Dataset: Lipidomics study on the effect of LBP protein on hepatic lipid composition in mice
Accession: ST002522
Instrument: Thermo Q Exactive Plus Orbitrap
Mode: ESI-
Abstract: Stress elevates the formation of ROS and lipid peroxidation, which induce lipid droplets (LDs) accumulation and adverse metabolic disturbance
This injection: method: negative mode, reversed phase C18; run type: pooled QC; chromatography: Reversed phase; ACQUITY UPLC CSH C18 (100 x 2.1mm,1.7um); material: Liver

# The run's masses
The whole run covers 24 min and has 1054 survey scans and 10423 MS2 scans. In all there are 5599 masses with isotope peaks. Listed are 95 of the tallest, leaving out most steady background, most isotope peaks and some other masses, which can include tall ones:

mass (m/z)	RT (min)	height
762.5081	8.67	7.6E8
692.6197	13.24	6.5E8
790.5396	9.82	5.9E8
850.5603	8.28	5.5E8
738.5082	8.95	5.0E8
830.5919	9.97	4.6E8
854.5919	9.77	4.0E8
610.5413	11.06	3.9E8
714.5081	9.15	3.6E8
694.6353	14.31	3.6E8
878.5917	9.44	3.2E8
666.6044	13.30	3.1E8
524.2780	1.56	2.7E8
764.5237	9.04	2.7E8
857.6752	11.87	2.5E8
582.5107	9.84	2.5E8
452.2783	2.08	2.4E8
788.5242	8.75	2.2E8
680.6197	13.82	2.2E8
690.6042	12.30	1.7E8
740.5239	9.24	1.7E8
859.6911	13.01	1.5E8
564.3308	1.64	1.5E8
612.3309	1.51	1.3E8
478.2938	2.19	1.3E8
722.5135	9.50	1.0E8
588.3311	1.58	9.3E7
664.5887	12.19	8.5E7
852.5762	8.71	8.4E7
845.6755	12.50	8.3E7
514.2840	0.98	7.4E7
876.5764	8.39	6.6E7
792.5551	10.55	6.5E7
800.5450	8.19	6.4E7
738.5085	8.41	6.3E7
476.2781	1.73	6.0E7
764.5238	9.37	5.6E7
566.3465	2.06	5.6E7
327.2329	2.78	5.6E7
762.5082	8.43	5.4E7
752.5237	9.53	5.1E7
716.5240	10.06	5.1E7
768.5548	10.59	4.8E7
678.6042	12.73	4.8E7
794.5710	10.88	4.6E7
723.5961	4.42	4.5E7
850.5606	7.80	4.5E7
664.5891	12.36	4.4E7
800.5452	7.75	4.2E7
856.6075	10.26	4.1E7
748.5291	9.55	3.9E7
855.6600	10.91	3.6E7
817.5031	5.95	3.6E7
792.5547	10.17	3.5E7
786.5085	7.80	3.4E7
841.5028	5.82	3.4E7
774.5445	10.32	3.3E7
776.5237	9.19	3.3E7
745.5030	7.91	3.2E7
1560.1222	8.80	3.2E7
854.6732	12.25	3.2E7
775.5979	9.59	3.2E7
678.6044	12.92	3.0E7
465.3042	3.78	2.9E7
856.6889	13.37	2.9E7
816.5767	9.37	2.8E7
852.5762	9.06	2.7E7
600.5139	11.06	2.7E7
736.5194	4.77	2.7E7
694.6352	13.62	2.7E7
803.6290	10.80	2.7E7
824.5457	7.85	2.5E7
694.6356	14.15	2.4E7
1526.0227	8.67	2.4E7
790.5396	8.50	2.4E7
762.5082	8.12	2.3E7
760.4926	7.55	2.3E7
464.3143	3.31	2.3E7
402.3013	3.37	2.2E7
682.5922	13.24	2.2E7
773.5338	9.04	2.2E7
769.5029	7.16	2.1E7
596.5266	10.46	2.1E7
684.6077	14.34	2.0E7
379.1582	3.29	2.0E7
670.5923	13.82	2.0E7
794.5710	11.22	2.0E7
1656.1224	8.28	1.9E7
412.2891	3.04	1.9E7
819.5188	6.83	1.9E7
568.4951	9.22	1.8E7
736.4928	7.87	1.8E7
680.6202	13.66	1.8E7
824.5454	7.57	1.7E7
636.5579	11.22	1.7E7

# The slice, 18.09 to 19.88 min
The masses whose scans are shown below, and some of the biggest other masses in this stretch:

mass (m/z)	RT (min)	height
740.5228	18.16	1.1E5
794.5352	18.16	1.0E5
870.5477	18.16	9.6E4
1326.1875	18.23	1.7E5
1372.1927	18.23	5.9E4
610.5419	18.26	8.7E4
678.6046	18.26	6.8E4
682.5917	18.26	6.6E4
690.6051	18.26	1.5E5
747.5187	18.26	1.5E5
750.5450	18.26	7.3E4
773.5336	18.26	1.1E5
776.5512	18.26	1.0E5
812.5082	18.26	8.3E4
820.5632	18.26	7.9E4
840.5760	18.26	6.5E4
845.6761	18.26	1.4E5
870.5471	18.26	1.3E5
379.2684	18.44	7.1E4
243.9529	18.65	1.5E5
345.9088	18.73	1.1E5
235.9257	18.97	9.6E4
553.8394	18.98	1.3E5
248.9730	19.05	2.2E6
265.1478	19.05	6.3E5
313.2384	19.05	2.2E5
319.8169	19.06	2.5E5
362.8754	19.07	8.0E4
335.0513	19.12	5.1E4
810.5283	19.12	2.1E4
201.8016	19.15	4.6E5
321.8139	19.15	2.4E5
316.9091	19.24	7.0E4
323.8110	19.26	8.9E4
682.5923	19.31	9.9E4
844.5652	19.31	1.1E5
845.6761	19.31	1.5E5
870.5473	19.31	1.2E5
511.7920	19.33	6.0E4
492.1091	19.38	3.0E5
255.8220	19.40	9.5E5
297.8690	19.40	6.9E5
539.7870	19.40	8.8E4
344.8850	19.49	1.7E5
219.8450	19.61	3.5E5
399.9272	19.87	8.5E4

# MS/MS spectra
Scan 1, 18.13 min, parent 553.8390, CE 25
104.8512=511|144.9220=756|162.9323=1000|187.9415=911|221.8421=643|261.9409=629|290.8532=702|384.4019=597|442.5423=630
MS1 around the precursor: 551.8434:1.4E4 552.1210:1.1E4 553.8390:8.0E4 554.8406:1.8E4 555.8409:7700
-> Likely inorganic or metal-containing ion.

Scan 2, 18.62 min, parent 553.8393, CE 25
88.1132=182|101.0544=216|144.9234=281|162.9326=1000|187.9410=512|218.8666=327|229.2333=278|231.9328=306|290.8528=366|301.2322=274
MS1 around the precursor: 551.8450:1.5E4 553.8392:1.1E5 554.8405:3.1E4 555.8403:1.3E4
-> Likely inorganic or metal-containing ion.

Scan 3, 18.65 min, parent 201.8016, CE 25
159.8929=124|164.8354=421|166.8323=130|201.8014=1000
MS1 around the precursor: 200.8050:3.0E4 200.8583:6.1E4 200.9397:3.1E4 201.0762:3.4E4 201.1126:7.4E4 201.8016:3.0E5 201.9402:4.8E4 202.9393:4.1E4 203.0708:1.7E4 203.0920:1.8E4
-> Likely inorganic or metal-containing ion.

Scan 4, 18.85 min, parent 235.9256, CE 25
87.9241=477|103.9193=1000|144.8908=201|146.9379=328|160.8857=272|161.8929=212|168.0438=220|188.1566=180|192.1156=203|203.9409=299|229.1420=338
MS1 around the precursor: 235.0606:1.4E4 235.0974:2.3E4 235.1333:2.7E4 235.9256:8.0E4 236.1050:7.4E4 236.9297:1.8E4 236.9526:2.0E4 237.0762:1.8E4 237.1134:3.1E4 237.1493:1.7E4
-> Likely inorganic or metal-containing ion. The spectrum may be mixed.

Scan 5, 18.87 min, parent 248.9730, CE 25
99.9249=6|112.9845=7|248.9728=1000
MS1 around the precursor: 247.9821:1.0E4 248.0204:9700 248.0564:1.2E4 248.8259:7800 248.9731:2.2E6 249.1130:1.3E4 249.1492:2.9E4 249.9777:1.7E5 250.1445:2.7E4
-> Likely inorganic or metal-containing ion. A better scan would help confirm this.

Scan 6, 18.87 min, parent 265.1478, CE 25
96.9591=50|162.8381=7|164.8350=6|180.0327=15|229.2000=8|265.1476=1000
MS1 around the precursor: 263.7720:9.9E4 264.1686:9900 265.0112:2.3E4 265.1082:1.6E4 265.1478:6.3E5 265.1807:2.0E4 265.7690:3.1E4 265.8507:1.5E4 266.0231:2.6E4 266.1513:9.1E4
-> Best ion formula, uncertain: C12H25O4S-.
Peak formulas, by exact mass: m/z 96.9591 HO4S- | m/z 265.1476 C12H25O4S- precursor

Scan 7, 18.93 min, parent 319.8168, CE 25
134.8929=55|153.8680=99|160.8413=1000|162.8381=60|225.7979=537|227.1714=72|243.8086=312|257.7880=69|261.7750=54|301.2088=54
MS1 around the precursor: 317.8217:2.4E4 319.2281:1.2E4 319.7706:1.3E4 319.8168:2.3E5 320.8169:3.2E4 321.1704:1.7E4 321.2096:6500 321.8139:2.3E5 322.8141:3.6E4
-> Likely inorganic or metal-containing ion.

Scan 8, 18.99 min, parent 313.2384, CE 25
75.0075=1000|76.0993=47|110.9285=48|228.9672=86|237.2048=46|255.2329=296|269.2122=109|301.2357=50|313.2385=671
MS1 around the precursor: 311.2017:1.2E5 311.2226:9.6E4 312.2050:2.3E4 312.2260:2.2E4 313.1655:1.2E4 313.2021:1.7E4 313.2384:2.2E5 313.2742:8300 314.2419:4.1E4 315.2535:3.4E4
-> Ion C18H33O4-, likely [M-H]- of C18H34O4; structure open.

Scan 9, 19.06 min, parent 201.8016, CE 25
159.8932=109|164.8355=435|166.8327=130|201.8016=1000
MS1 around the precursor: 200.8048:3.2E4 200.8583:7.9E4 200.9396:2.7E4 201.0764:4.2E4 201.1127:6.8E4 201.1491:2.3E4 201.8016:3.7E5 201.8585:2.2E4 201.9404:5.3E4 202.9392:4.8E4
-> Likely inorganic or metal-containing ion.

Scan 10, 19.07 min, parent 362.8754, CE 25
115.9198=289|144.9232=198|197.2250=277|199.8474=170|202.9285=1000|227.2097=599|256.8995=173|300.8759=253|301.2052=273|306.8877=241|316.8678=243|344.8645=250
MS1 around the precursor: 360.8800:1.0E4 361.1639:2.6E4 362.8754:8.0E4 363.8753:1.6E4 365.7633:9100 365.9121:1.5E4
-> Likely inorganic or metal-containing ion.

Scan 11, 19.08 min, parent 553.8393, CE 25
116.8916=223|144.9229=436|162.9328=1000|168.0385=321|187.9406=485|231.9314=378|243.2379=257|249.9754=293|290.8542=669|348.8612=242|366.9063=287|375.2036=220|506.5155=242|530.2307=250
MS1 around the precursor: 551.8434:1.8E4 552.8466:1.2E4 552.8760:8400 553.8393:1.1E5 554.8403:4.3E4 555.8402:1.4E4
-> Likely inorganic or metal-containing ion.

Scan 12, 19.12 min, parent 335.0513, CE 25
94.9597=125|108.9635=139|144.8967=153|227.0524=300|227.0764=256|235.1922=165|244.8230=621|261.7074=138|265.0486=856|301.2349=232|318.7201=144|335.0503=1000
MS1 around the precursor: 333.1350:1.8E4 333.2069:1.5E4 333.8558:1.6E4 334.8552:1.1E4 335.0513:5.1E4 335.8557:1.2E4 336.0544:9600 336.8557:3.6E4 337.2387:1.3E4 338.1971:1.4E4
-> Ion formula C15H9F6O2-; adduct and structure open. A better scan would help confirm this. Much of the strong signal is not assigned to this ion.

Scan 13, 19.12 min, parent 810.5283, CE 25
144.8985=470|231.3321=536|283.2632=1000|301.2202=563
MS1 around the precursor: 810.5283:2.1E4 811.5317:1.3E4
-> Ion formula C44H77NO10P-; adduct and structure open. A better scan would help confirm this.

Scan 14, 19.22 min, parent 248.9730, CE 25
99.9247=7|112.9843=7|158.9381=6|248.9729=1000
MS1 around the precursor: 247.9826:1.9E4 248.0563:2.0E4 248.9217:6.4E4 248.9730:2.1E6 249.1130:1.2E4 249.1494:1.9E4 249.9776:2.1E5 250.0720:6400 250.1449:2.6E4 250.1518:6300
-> Likely inorganic or metal-containing ion. A better scan would help confirm this.

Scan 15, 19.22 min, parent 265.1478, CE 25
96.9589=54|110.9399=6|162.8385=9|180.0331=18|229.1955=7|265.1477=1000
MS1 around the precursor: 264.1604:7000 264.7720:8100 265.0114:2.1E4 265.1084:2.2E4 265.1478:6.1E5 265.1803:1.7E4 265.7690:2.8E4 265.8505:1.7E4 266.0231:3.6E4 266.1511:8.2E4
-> Best ion formula, uncertain: C12H25O4S-.

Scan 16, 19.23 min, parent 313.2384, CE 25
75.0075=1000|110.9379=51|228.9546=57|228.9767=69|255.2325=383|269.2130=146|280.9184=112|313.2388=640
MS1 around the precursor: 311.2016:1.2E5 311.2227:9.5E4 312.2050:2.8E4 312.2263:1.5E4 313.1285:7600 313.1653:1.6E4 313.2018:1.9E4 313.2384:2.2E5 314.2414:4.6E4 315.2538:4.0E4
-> Ion C18H33O4-, likely [M-H]- of C18H34O4; structure open.

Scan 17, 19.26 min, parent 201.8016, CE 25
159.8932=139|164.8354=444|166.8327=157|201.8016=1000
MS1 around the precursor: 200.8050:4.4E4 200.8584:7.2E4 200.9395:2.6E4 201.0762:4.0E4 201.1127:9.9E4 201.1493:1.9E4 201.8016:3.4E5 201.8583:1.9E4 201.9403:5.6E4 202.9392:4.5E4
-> Likely inorganic or metal-containing ion.

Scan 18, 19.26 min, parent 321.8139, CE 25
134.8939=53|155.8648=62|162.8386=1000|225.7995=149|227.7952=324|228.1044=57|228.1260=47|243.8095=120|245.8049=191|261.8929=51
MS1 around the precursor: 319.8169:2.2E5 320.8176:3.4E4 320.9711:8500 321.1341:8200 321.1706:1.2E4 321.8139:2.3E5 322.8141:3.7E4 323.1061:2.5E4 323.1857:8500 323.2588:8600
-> Likely inorganic or metal-containing ion.

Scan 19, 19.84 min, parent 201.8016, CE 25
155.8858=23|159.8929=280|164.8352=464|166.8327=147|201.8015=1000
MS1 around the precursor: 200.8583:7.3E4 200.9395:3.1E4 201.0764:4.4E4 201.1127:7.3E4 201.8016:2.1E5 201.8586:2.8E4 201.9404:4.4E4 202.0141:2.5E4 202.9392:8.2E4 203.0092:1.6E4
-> Likely inorganic or metal-containing ion.

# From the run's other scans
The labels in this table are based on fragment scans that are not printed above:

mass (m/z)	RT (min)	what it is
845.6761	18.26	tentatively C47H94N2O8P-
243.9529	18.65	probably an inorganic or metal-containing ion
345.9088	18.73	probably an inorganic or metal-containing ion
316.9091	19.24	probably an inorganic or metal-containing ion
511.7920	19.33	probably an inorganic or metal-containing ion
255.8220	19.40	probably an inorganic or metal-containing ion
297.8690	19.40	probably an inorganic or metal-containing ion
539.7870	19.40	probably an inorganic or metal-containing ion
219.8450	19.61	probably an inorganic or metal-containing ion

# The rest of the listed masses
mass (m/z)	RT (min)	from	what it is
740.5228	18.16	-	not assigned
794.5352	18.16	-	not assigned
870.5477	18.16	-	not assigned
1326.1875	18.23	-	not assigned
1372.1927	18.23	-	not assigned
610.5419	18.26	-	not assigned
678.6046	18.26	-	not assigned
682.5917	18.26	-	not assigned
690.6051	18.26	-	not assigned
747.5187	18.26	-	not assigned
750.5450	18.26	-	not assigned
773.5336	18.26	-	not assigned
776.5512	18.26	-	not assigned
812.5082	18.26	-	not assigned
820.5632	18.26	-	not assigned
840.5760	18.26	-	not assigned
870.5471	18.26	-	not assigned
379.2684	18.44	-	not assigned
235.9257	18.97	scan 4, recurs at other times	probably an inorganic or metal-containing ion (perhaps background, or a peak's tail)
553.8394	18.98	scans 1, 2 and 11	probably an inorganic or metal-containing ion
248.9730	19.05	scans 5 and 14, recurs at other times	probably an inorganic or metal-containing ion (perhaps background, or a peak's tail)
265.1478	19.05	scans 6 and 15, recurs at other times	tentatively C12H25O4S- (perhaps background, or a peak's tail)
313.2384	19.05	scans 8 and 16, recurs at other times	probably C18H34O4 [M-H]- (perhaps background, or a peak's tail)
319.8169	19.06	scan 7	probably an inorganic or metal-containing ion
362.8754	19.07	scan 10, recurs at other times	probably an inorganic or metal-containing ion (perhaps background, or a peak's tail)
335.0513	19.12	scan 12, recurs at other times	probably C15H9F6O2- (the spectrum may be mixed) (perhaps background, or a peak's tail)
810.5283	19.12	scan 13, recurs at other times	probably C44H77NO10P- (perhaps background, or a peak's tail)
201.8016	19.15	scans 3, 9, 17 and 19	probably an inorganic or metal-containing ion
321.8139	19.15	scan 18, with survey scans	probably an isotope peak of 319.8169
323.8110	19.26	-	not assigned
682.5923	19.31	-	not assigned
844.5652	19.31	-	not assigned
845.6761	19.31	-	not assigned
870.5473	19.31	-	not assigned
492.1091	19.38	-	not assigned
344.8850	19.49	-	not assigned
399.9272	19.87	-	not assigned